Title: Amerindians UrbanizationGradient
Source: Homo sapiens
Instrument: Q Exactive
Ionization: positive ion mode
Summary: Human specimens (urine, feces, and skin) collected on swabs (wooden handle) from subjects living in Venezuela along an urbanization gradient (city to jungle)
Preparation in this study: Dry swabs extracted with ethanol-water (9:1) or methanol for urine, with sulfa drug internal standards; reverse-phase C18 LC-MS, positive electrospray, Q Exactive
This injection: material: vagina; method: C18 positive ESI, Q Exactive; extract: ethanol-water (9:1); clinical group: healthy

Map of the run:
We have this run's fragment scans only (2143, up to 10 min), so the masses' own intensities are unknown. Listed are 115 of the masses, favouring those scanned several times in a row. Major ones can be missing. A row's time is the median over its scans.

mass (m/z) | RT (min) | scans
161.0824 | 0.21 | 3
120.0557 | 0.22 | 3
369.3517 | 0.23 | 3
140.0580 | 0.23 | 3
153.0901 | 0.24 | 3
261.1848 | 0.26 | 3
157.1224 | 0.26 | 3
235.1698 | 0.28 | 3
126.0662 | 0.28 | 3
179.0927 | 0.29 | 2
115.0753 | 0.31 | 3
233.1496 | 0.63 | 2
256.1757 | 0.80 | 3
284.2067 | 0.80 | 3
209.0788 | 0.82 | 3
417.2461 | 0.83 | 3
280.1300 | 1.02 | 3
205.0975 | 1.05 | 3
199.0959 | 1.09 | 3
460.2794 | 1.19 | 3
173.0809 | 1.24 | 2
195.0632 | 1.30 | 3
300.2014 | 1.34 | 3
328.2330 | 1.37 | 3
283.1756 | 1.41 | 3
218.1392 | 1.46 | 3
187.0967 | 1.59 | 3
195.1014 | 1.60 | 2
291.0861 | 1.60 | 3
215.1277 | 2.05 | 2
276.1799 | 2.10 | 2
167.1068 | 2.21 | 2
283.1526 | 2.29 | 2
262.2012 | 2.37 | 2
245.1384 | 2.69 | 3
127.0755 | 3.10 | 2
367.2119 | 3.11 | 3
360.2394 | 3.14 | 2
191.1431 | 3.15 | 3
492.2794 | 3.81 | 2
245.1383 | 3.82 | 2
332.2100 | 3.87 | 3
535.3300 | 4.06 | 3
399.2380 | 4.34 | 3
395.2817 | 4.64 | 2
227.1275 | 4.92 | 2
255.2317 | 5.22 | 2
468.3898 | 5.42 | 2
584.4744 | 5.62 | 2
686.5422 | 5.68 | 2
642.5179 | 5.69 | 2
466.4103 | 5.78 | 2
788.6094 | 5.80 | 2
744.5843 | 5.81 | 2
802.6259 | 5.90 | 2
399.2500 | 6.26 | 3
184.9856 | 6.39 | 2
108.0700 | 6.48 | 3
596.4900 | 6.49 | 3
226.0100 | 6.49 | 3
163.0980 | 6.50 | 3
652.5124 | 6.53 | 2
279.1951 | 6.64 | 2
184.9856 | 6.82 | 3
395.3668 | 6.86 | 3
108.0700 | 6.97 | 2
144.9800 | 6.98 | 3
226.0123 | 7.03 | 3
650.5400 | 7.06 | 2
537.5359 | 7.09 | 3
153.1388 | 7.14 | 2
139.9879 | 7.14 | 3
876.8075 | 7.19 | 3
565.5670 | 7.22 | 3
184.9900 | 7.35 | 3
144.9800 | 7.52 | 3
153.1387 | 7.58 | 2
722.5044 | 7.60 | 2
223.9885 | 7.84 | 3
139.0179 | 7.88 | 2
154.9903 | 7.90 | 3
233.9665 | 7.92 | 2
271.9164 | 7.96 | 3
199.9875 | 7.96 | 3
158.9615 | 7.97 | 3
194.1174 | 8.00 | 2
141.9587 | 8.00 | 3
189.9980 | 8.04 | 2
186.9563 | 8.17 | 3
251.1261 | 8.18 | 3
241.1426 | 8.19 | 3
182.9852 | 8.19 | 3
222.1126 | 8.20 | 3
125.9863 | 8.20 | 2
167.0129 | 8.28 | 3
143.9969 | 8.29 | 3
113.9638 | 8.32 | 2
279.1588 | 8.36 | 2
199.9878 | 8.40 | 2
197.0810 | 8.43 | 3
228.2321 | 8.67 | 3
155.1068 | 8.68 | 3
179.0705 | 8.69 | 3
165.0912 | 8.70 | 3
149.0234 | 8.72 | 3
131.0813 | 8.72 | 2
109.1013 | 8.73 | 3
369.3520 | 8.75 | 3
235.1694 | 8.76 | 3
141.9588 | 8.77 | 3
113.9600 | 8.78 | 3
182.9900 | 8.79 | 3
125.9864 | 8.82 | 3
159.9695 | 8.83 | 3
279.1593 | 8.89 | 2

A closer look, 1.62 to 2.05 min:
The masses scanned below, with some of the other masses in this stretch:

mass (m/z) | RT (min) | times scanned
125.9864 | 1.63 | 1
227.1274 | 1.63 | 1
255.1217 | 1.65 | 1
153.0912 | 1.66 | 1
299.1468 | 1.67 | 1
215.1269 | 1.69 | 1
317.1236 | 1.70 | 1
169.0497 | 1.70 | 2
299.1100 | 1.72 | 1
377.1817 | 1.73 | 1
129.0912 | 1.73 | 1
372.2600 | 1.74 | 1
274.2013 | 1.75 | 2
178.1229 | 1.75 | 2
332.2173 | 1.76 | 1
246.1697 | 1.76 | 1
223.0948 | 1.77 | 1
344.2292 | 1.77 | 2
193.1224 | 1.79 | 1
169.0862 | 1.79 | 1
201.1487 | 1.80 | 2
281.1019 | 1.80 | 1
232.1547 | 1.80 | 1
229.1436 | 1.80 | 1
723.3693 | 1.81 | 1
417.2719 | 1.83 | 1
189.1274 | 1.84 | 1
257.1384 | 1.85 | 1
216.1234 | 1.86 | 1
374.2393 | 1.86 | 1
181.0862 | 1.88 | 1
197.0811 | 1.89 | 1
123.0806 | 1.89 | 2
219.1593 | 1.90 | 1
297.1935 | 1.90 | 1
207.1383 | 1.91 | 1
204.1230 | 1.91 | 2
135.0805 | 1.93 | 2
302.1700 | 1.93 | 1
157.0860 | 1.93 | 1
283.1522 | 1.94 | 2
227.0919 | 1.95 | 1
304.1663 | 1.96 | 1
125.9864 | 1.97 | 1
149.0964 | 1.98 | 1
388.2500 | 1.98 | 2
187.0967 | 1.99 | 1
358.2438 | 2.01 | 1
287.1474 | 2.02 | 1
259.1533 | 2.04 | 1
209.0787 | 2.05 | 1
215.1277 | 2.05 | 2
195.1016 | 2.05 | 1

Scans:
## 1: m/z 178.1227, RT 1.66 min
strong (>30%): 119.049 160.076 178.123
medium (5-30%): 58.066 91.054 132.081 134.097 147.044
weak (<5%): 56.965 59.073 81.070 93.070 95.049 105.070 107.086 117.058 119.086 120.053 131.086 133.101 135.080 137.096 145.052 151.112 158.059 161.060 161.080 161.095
Likely formula C11H16NO ([M]+, ion C11H16NO+). (p = 0.77).
Peaks: m/z 58.066 C3H8N+ | m/z 91.054 C7H7+ (loss of C4H9NO) | m/z 119.049 C8H7O+ (loss of C3H9N) | m/z 132.081 C9H10N+ (loss of C2H6O) | m/z 133.101 C10H13+ (loss of CH3NO) | m/z 134.097 C9H12N+ (loss of C2H4O) | m/z 178.123 C11H16NO+ precursor
Chance of each structure for C11H16NO [M]+: (2-formylphenyl)methyl-trimethylazanium, C[N+](C)(C)Cc1ccccc1C=O 19% | (3-formylphenyl)methyl-trimethylazanium, C[N+](C)(C)Cc1cccc(C=O)c1 5% | trimethyl(phenacyl)azanium, C[N+](C)(C)CC(=O)c1ccccc1 3% | other 73%

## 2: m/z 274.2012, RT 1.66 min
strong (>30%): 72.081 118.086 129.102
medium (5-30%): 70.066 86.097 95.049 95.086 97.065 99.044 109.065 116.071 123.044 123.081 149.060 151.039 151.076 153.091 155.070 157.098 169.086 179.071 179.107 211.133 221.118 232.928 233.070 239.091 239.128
Ion formula probably C14H28NO4+. This scan alone may not settle the call.

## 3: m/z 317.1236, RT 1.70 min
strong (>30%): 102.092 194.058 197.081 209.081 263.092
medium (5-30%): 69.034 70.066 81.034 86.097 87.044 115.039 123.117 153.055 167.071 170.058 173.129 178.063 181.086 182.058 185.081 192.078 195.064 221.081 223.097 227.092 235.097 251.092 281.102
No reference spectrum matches. No formula scored well. Losses from the precursor: 2 H2O to 281.102, 3 H2O to 263.092, C5H8O4 to 185.081. Fragments with one fitting formula: 123.117 C9H15+, 115.039 C5H7O3+, 87.044 C4H7O2+, 86.097 C5H12N+, 81.034 C5H5O+, 70.066 C4H8N+, 69.034 C4H5O+.

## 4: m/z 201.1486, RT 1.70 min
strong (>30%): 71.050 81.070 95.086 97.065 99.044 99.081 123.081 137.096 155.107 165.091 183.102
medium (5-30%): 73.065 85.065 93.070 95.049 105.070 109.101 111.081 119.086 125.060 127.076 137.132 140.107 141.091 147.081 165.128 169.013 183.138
Likely formula C11H20O3 ([M+H]+, ion C11H21O3+). (p = 0.94).
Peaks: m/z 71.050 C4H7O+ | m/z 73.065 C4H9O+ | m/z 81.070 C6H9+ | m/z 85.065 C5H9O+ | m/z 93.070 C7H9+ | m/z 95.049 C6H7O+ | m/z 95.086 C7H11+ | m/z 97.065 C6H9O+ | m/z 99.044 C5H7O2+ | m/z 99.081 C6H11O+ | m/z 105.070 C8H9+ | m/z 109.101 C8H13+ (loss of C3H8O3) | m/z 111.081 C7H11O+ (loss of C4H10O2) | m/z 119.086 C9H11+ | m/z 127.076 C7H11O2+ (loss of C4H10O) | m/z 137.096 C9H13O+ | m/z 137.132 C10H17+ (loss of CH2O2 + H2O) | m/z 141.091 C8H13O2+ (loss of C3H8O) | m/z 155.107 C9H15O2+ (loss of C2H6O) | m/z 165.128 C11H17O+ (loss of 2 H2O) | m/z 183.138 C11H19O2+ (loss of H2O)

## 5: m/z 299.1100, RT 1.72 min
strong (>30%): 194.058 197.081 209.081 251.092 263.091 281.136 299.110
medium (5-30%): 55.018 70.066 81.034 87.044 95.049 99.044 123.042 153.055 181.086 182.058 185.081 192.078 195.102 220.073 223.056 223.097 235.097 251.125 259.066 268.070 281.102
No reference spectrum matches. No formula scored well. Fragments with one fitting formula: 87.044 C4H7O2+, 81.034 C5H5O+, 70.066 C4H8N+, 55.018 C3H3O+.

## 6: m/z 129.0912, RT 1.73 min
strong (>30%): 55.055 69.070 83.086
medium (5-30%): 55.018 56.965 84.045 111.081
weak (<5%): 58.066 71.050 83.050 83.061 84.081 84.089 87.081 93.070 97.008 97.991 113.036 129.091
Likely formula C7H12O2 ([M+H]+, ion C7H13O2+). (p = 0.92). Class: Lactones.
Peaks: m/z 55.018 C3H3O+ (loss of C4H10O) | m/z 55.055 C4H7+ (loss of C3H6O2) | m/z 69.070 C5H9+ (loss of C2H4O2) | m/z 83.086 C6H11+ (loss of CH2O2) | m/z 87.081 C5H11O+ (loss of C2H2O) | m/z 111.081 C7H11O+ (loss of H2O) | m/z 129.091 C7H13O2+ precursor
Chance of each structure for C7H12O2 [M+H]+: CCC1CCCC(=O)O1 4% | 4-butan-2-yloxetan-2-one, CCC(C)C1CC(=O)O1 4% | CC1CCC(=O)OC1C 4% | other 88%

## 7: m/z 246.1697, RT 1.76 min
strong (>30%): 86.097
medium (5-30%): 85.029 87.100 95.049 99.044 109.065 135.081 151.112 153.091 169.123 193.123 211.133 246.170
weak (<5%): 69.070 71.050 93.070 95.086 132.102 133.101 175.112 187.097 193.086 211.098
Composition C12H24NO4+; not identified further. (p = 1.00).
Peaks: m/z 85.029 C4H5O2+ | m/z 95.049 C6H7O+ | m/z 99.044 C5H7O2+ | m/z 109.065 C7H9O+ | m/z 133.101 C10H13+ | m/z 135.081 C9H11O+ | m/z 151.112 C10H15O+ | m/z 153.091 C9H13O2+ | m/z 169.123 C10H17O2+ (loss of C2H7NO2) | m/z 175.112 C12H15O+ | m/z 193.123 C12H17O2+ (loss of 2 H2O + NH3) | m/z 211.133 C12H19O3+ (loss of H2O + NH3) | m/z 246.170 C12H24NO4+ precursor

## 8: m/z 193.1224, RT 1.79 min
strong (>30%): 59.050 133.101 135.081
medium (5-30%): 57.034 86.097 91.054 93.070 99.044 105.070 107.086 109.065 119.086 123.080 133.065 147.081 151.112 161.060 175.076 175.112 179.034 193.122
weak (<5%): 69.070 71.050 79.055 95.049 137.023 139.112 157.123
Composition C12H17O2+; not identified further. (p = 1.00).
Peaks: m/z 57.034 C3H5O+ | m/z 59.050 C3H7O+ | m/z 71.050 C4H7O+ | m/z 91.054 C7H7+ | m/z 93.070 C7H9+ | m/z 95.049 C6H7O+ (loss of C6H10O) | m/z 99.044 C5H7O2+ (loss of C7H10) | m/z 105.070 C8H9+ (loss of C4H8O2) | m/z 107.086 C8H11+ (loss of C4H6O2) | m/z 109.065 C7H9O+ (loss of C5H8O) | m/z 119.086 C9H11+ (loss of C3H6O2) | m/z 133.065 C9H9O+ (loss of C3H8O) | m/z 133.101 C10H13+ (loss of C2H4O2) | m/z 135.081 C9H11O+ (loss of C3H6O) | m/z 139.112 C9H15O+ (loss of C3H2O) | m/z 147.081 C10H11O+ (loss of C2H6O) | m/z 151.112 C10H15O+ (loss of C2H2O) | m/z 175.112 C12H15O+ (loss of H2O) | m/z 193.122 C12H17O2+ precursor

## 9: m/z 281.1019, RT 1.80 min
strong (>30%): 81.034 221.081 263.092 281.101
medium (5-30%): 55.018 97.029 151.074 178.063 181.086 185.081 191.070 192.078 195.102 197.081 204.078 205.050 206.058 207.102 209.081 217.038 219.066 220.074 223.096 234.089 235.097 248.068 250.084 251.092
Composition C14H17O6+; not identified further. (p = 0.99).
Peaks: m/z 55.018 C3H3O+ | m/z 81.034 C5H5O+ | m/z 97.029 C5H5O2+ | m/z 181.086 C10H13O3+ | m/z 185.081 C9H13O4+ (loss of C5H4O2) | m/z 191.070 C11H11O3+ (loss of C3H6O3) | m/z 192.078 C11H12O3+• | m/z 195.102 C11H15O3+ (loss of C3H2O3) | m/z 197.081 C10H13O4+ (loss of C4H4O2) | m/z 204.078 C12H12O3+• | m/z 205.050 C11H9O4+ (loss of C3H8O2) | m/z 207.102 C12H15O3+ (loss of C2H2O3) | m/z 209.081 C11H13O4+ (loss of C3H4O2) | m/z 219.066 C12H11O4+ (loss of C2H6O2) | m/z 220.074 C12H12O4+• | m/z 221.081 C12H13O4+ (loss of C2H4O2) | m/z 223.096 C12H15O4+ (loss of C2H2O2) | m/z 234.089 C13H14O4+• | m/z 235.097 C13H15O4+ (loss of CH2O2) | m/z 251.092 C13H15O5+ (loss of CH2O) | m/z 263.092 C14H15O5+ (loss of H2O) | m/z 281.101 C14H17O6+ precursor

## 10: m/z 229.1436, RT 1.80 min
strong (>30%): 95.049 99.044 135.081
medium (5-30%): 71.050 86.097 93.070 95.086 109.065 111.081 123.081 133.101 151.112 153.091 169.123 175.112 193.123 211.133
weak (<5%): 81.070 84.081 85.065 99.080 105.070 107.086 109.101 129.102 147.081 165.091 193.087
Likely formula C12H20O4 ([M+H]+, ion C12H21O4+). (p = 0.96).
Peaks: m/z 71.050 C4H7O+ | m/z 93.070 C7H9+ | m/z 95.049 C6H7O+ | m/z 95.086 C7H11+ | m/z 99.044 C5H7O2+ | m/z 107.086 C8H11+ | m/z 109.065 C7H9O+ | m/z 111.081 C7H11O+ | m/z 133.101 C10H13+ | m/z 135.081 C9H11O+ | m/z 151.112 C10H15O+ (loss of C2H6O3) | m/z 153.091 C9H13O2+ (loss of C3H8O2) | m/z 169.123 C10H17O2+ (loss of C2H4O2) | m/z 175.112 C12H15O+ (loss of 3 H2O) | m/z 193.123 C12H17O2+ (loss of 2 H2O) | m/z 211.133 C12H19O3+ (loss of H2O)

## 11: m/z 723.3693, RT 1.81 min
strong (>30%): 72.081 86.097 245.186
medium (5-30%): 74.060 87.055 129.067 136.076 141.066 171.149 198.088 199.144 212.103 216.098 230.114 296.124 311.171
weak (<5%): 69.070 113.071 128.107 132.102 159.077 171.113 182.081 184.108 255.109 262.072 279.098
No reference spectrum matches. No formula scored well. Fragments with one fitting formula: 141.066 C6H9N2O2+, 87.055 C3H7N2O+, 86.097 C5H12N+, 74.060 C3H8NO+, 72.081 C4H10N+.

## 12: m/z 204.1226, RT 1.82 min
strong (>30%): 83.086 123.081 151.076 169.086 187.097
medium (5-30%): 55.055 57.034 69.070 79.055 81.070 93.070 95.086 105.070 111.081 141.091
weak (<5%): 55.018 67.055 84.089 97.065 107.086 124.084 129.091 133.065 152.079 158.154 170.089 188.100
Composition C9H18NO4+; not identified further. (p = 1.00).
Peaks: m/z 55.055 C4H7+ | m/z 57.034 C3H5O+ | m/z 67.055 C5H7+ | m/z 69.070 C5H9+ | m/z 79.055 C6H7+ | m/z 81.070 C6H9+ | m/z 83.086 C6H11+ | m/z 93.070 C7H9+ | m/z 95.086 C7H11+ | m/z 105.070 C8H9+ | m/z 111.081 C7H11O+ (loss of C2H7NO3) | m/z 141.091 C8H13O2+ (loss of CH5NO2) | m/z 151.076 C9H11O2+ (loss of 2 H2O + NH3) | m/z 169.086 C9H13O3+ (loss of H2O + NH3) | m/z 187.097 C9H15O4+ (loss of NH3)

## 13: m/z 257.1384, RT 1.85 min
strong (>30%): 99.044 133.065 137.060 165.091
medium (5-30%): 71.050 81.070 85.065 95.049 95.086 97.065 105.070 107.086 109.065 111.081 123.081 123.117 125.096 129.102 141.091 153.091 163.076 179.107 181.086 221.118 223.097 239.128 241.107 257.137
Formula only (level 4): ion C13H21O5+; adduct uncertain.
Peaks: m/z 71.050 C4H7O+ | m/z 81.070 C6H9+ | m/z 85.065 C5H9O+ | m/z 95.049 C6H7O+ | m/z 95.086 C7H11+ | m/z 97.065 C6H9O+ | m/z 99.044 C5H7O2+ | m/z 105.070 C8H9+ | m/z 107.086 C8H11+ | m/z 109.065 C7H9O+ | m/z 111.081 C7H11O+ | m/z 123.117 C9H15+ | m/z 133.065 C9H9O+ | m/z 137.060 C8H9O2+ | m/z 141.091 C8H13O2+ | m/z 153.091 C9H13O2+ | m/z 163.076 C10H11O2+ | m/z 165.091 C10H13O2+ (loss of C3H8O3) | m/z 179.107 C11H15O2+ (loss of C2H6O3) | m/z 181.086 C10H13O3+ (loss of C3H8O2) | m/z 221.118 C13H17O3+ (loss of 2 H2O) | m/z 223.097 C12H15O4+ | m/z 239.128 C13H19O4+ (loss of H2O) | m/z 241.107 C12H17O5+ (loss of CH4) | m/z 257.137 C13H21O5+ precursor

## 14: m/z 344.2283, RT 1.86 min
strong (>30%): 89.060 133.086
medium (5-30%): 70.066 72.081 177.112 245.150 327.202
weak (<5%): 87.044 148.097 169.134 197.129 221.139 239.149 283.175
heptaethylene glycol, OCCOCCOCCOCCOCCOCCOCCO; C14H30O8, [M+NH4]+. No standard was run. (p = 0.95). Class: Organooxygen compounds.
Peaks: m/z 89.060 C4H9O2+ | m/z 133.086 C6H13O3+ | m/z 177.112 C8H17O4+ | m/z 327.202 C14H31O8+ (loss of NH3)
Chance of each structure for C14H30O8 [M+NH4]+: heptaethylene glycol, OCCOCCOCCOCCOCCOCCOCCO 95% | other 5%

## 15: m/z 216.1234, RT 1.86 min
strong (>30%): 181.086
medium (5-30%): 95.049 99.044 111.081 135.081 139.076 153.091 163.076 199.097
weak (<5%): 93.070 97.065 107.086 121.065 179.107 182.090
Likely formula C10H14O4 ([M+NH4]+, ion C10H18NO4+). (p = 0.97).
Peaks: m/z 95.049 C6H7O+ | m/z 97.065 C6H9O+ | m/z 99.044 C5H7O2+ | m/z 111.081 C7H11O+ | m/z 135.081 C9H11O+ | m/z 139.076 C8H11O2+ (loss of C2H7NO2) | m/z 153.091 C9H13O2+ (loss of CH5NO2) | m/z 163.076 C10H11O2+ (loss of 2 H2O + NH3) | m/z 181.086 C10H13O3+ (loss of H2O + NH3) | m/z 199.097 C10H15O4+ (loss of NH3)
Chance of each structure for C10H14O4 [M+NH4]+: 1-(2-methyl-5-oxooxolan-2-yl)pentane-1,4-dione, CC(=O)CCC(=O)C1(C)CCC(=O)O1 15% | 5-methyl-5-[(5-oxooxolan-2-yl)methyl]oxolan-2-one, CC1(CC2CCC(=O)O2)CCC(=O)O1 3% | other 82%

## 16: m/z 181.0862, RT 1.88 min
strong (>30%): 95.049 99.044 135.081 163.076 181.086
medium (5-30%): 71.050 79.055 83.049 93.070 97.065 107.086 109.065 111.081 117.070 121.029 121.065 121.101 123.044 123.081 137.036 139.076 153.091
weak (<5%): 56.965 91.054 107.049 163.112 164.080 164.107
Comes out with scan 15, and the two masses fit one molecule, C10H14O4, as [M+NH4]+ there and [M+H-H2O]+ here. That would make the ion C10H13O3+.
Peaks: m/z 71.050 C4H7O+ | m/z 79.055 C6H7+ | m/z 83.049 C5H7O+ (loss of C5H6O2) | m/z 91.054 C7H7+ (loss of C3H6O3) | m/z 93.070 C7H9+ (loss of C3H4O3) | m/z 95.049 C6H7O+ (loss of C4H6O2) | m/z 97.065 C6H9O+ (loss of C4H4O2) | m/z 99.044 C5H7O2+ (loss of C5H6O) | m/z 107.086 C8H11+ (loss of C2H2O3) | m/z 109.065 C7H9O+ (loss of C3H4O2) | m/z 111.081 C7H11O+ (loss of C3H2O2) | m/z 117.070 C9H9+ (loss of CH2O2 + H2O) | m/z 121.029 C7H5O2+ (loss of C3H8O) | m/z 121.065 C8H9O+ (loss of C2H4O2) | m/z 123.044 C7H7O2+ (loss of C3H6O) | m/z 135.081 C9H11O+ (loss of CH2O2) | m/z 139.076 C8H11O2+ (loss of C2H2O) | m/z 153.091 C9H13O2+ (loss of CO) | m/z 163.076 C10H11O2+ (loss of H2O) | m/z 181.086 C10H13O3+ precursor

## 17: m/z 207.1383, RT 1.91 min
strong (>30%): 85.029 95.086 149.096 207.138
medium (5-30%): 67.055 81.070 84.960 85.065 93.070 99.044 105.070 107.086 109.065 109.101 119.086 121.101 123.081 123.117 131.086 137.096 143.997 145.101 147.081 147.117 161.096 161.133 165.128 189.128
Composition C13H19O2+; not identified further. (p = 1.00).
Peaks: m/z 67.055 C5H7+ | m/z 81.070 C6H9+ | m/z 85.029 C4H5O2+ | m/z 85.065 C5H9O+ | m/z 93.070 C7H9+ | m/z 95.086 C7H11+ | m/z 99.044 C5H7O2+ | m/z 105.070 C8H9+ | m/z 107.086 C8H11+ | m/z 109.065 C7H9O+ (loss of C6H10O) | m/z 109.101 C8H13+ (loss of C5H6O2) | m/z 119.086 C9H11+ (loss of C4H8O2) | m/z 123.117 C9H15+ (loss of C4H4O2) | m/z 131.086 C10H11+ (loss of C3H8O2) | m/z 137.096 C9H13O+ (loss of C4H6O) | m/z 145.101 C11H13+ (loss of C2H6O2) | m/z 147.081 C10H11O+ (loss of C3H8O) | m/z 147.117 C11H15+ (loss of C2H4O2) | m/z 149.096 C10H13O+ (loss of C3H6O) | m/z 161.096 C11H13O+ (loss of C2H6O) | m/z 161.133 C12H17+ (loss of CH2O2) | m/z 165.128 C11H17O+ (loss of C2H2O) | m/z 189.128 C13H17O+ (loss of H2O) | m/z 207.138 C13H19O2+ precursor

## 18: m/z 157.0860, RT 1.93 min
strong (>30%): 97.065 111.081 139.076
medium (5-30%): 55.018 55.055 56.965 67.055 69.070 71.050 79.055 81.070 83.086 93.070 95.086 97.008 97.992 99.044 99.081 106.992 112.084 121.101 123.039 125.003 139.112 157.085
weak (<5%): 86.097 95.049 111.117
Composition C8H13O3+; not identified further. (p = 1.00).
Peaks: m/z 55.018 C3H3O+ | m/z 55.055 C4H7+ | m/z 67.055 C5H7+ (loss of C3H6O3) | m/z 69.070 C5H9+ (loss of C3H4O3) | m/z 71.050 C4H7O+ (loss of C4H6O2) | m/z 79.055 C6H7+ (loss of C2H6O3) | m/z 81.070 C6H9+ (loss of C2H4O3) | m/z 83.086 C6H11+ (loss of C2H2O3) | m/z 93.070 C7H9+ (loss of CH2O2 + H2O) | m/z 95.049 C6H7O+ (loss of C2H6O2) | m/z 95.086 C7H11+ (loss of CH2O3) | m/z 97.065 C6H9O+ (loss of C2H4O2) | m/z 99.044 C5H7O2+ (loss of C3H6O) | m/z 99.081 C6H11O+ (loss of C2H2O2) | m/z 111.081 C7H11O+ (loss of CH2O2) | m/z 139.076 C8H11O2+ (loss of H2O) | m/z 157.085 C8H13O3+ precursor

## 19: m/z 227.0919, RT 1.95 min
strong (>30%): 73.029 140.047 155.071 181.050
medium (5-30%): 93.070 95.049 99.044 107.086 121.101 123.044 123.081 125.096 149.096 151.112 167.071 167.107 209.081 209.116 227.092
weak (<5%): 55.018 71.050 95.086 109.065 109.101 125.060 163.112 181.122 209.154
Likely formula C11H14O5 ([M+H]+, ion C11H15O5+). (p = 0.98). Class: Organooxygen compounds.
Peaks: m/z 55.018 C3H3O+ | m/z 71.050 C4H7O+ | m/z 73.029 C3H5O2+ | m/z 93.070 C7H9+ | m/z 95.049 C6H7O+ | m/z 95.086 C7H11+ | m/z 99.044 C5H7O2+ | m/z 107.086 C8H11+ | m/z 109.065 C7H9O+ | m/z 123.044 C7H7O2+ | m/z 125.060 C7H9O2+ | m/z 140.047 C7H8O3+• | m/z 149.096 C10H13O+ (loss of CH2O4) | m/z 155.071 C8H11O3+ (loss of C3H4O2) | m/z 167.071 C9H11O3+ (loss of C2H4O2) | m/z 181.050 C9H9O4+ (loss of C2H6O) | m/z 209.081 C11H13O4+ (loss of H2O) | m/z 227.092 C11H15O5+ precursor
Chance of each structure for C11H14O5 [M+H]+: COc1cc(C(=O)CCO)cc(OC)c1O 44% | COc1cc(C(=O)CCO)cc(CO)c1O 3% | other 53%

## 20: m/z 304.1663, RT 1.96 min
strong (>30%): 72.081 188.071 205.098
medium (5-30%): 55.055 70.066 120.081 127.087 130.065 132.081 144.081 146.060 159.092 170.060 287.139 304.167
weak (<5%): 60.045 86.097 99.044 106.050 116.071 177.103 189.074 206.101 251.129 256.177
[M+H]+, C16H21N3O3, CC(C)C(N)C(=O)NC(Cc1c[nH]c2ccccc12)C(=O)O, Val-trp [level 2]. Compound class: Organic acids and derivatives > Carboxylic acids and derivatives.
Peaks: m/z 55.055 C4H7+ | m/z 60.045 C2H6NO+ | m/z 70.066 C4H8N+ | m/z 72.081 C4H10N+ valine immonium | m/z 86.097 C5H12N+ | m/z 116.071 C5H10NO2+ | m/z 120.081 C8H10N+ | m/z 127.087 C6H11N2O+ | m/z 130.065 C9H8N+ indolylmethyl (quinolinium) | m/z 132.081 C9H10N+ | m/z 144.081 C10H10N+ | m/z 146.060 C9H8NO+ | m/z 159.092 C10H11N2+ tryptophan immonium | m/z 170.060 C11H8NO+ | m/z 188.071 C11H10NO2+ | m/z 205.098 C11H13N2O2+ (loss of C5H9NO) | m/z 287.139 C16H19N2O3+ (loss of NH3) | m/z 304.167 C16H22N3O3+ precursor

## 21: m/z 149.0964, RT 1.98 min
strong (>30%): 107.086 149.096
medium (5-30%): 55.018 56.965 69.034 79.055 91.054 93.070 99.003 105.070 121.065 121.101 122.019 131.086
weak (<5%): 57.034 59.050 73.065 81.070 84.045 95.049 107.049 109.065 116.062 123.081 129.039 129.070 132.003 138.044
Composition C10H13O+; not identified further. (p = 1.00).
Peaks: m/z 55.018 C3H3O+ (loss of C7H10) | m/z 57.034 C3H5O+ (loss of C7H8) | m/z 59.050 C3H7O+ (loss of C7H6) | m/z 69.034 C4H5O+ (loss of C6H8) | m/z 73.065 C4H9O+ (loss of C6H4) | m/z 79.055 C6H7+ (loss of C4H6O) | m/z 81.070 C6H9+ (loss of C4H4O) | m/z 91.054 C7H7+ (loss of C3H6O) | m/z 93.070 C7H9+ (loss of C3H4O) | m/z 95.049 C6H7O+ (loss of C4H6) | m/z 105.070 C8H9+ (loss of C2H4O) | m/z 107.049 C7H7O+ (loss of C3H6) | m/z 107.086 C8H11+ (loss of C2H2O) | m/z 109.065 C7H9O+ (loss of C3H4) | m/z 116.062 C9H8+• | m/z 121.065 C8H9O+ (loss of C2H4) | m/z 131.086 C10H11+ (loss of H2O) | m/z 149.096 C10H13O+ precursor

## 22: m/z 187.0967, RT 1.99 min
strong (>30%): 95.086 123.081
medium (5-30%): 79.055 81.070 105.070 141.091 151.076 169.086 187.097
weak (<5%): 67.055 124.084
Composition C9H15O4+; not identified further. (p = 1.00).
Peaks: m/z 79.055 C6H7+ | m/z 81.070 C6H9+ | m/z 95.086 C7H11+ (loss of C2H4O4) | m/z 105.070 C8H9+ | m/z 141.091 C8H13O2+ (loss of CH2O2) | m/z 151.076 C9H11O2+ (loss of 2 H2O) | m/z 169.086 C9H13O3+ (loss of H2O) | m/z 187.097 C9H15O4+ precursor

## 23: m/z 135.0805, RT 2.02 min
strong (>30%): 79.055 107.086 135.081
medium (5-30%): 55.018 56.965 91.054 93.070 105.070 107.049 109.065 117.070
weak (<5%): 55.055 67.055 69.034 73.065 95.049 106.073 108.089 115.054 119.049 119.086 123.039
Composition C9H11O+; not identified further. (p = 1.00).
Peaks: m/z 55.018 C3H3O+ (loss of C6H8) | m/z 67.055 C5H7+ (loss of C4H4O) | m/z 69.034 C4H5O+ (loss of C5H6) | m/z 79.055 C6H7+ (loss of C3H4O) | m/z 91.054 C7H7+ (loss of C2H4O) | m/z 93.070 C7H9+ (loss of C2H2O) | m/z 95.049 C6H7O+ (loss of C3H4) | m/z 105.070 C8H9+ (loss of CH2O) | m/z 107.049 C7H7O+ (loss of C2H4) | m/z 107.086 C8H11+ (loss of CO) | m/z 109.065 C7H9O+ (loss of C2H2) | m/z 117.070 C9H9+ (loss of H2O) | m/z 135.081 C9H11O+ precursor

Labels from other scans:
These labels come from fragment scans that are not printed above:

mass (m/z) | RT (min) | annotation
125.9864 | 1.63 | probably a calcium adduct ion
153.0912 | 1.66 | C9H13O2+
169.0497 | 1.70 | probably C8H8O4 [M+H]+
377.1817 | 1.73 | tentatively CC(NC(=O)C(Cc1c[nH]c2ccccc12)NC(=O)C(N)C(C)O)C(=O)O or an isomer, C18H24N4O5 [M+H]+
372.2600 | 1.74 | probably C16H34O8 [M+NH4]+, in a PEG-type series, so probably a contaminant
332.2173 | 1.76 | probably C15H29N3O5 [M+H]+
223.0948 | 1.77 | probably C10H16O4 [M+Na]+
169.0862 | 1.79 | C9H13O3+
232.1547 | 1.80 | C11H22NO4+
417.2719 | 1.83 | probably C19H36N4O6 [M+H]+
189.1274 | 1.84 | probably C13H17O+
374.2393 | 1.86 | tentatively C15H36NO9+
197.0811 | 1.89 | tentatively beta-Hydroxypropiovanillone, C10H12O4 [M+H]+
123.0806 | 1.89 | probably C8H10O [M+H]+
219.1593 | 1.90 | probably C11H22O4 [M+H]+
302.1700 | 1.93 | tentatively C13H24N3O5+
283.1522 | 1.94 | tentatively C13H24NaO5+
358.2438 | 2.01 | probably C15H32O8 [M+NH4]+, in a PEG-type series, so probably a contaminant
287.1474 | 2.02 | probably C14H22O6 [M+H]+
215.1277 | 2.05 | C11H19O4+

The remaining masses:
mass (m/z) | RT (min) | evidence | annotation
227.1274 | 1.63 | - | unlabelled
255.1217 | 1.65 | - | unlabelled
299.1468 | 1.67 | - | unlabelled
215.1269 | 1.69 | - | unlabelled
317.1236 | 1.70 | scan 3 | unlabelled
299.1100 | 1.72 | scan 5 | unlabelled
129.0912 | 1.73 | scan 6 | probably C7H12O2 [M+H]+
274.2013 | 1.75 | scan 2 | tentatively C14H28NO4+
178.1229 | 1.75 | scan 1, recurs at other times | probably C11H16NO [M]+ (perhaps background, or a peak's tail)
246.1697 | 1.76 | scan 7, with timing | probably [M+NH4]+ of the molecule that gives 229.1436 (C12H20O4)
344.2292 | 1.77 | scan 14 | heptaethylene glycol, C14H30O8 [M+NH4]+, usually a lab contaminant
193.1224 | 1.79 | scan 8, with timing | probably [M+H-2H2O]+ of the molecule that gives 229.1436 (C12H20O4)
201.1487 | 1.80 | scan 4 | probably C11H20O3 [M+H]+
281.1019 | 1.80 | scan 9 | C14H17O6+
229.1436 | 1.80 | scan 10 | probably C12H20O4 [M+H]+
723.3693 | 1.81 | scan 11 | unlabelled
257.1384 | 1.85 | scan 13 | C13H21O5+
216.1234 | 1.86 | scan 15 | probably C10H14O4 [M+NH4]+
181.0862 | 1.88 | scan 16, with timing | probably [M+H-H2O]+ of the molecule that gives 216.1234 (C10H14O4)
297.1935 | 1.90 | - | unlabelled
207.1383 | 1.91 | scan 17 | C13H19O2+
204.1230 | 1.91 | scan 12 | C9H18NO4+
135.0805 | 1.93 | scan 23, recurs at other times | C9H11O+ (perhaps background, or a peak's tail)
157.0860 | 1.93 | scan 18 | C8H13O3+
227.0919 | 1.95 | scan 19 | probably C11H14O5 [M+H]+
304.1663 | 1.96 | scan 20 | putatively Val-trp, C16H21N3O3 [M+H]+
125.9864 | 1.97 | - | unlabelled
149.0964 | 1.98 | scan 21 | C10H13O+
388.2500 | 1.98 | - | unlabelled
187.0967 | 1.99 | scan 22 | C9H15O4+
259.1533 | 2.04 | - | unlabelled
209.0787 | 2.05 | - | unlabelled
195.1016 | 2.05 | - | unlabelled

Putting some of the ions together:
- At 1.80 min, 3 masses probably come from one molecule, C12H20O4: 229.1436 [M+H]+, 246.1697 [M+NH4]+ and 193.1224 [M+H-2H2O]+.
- At 1.86 min, 2 masses probably come from one molecule, C10H14O4: 216.1234 [M+NH4]+ and 181.0862 [M+H-H2O]+.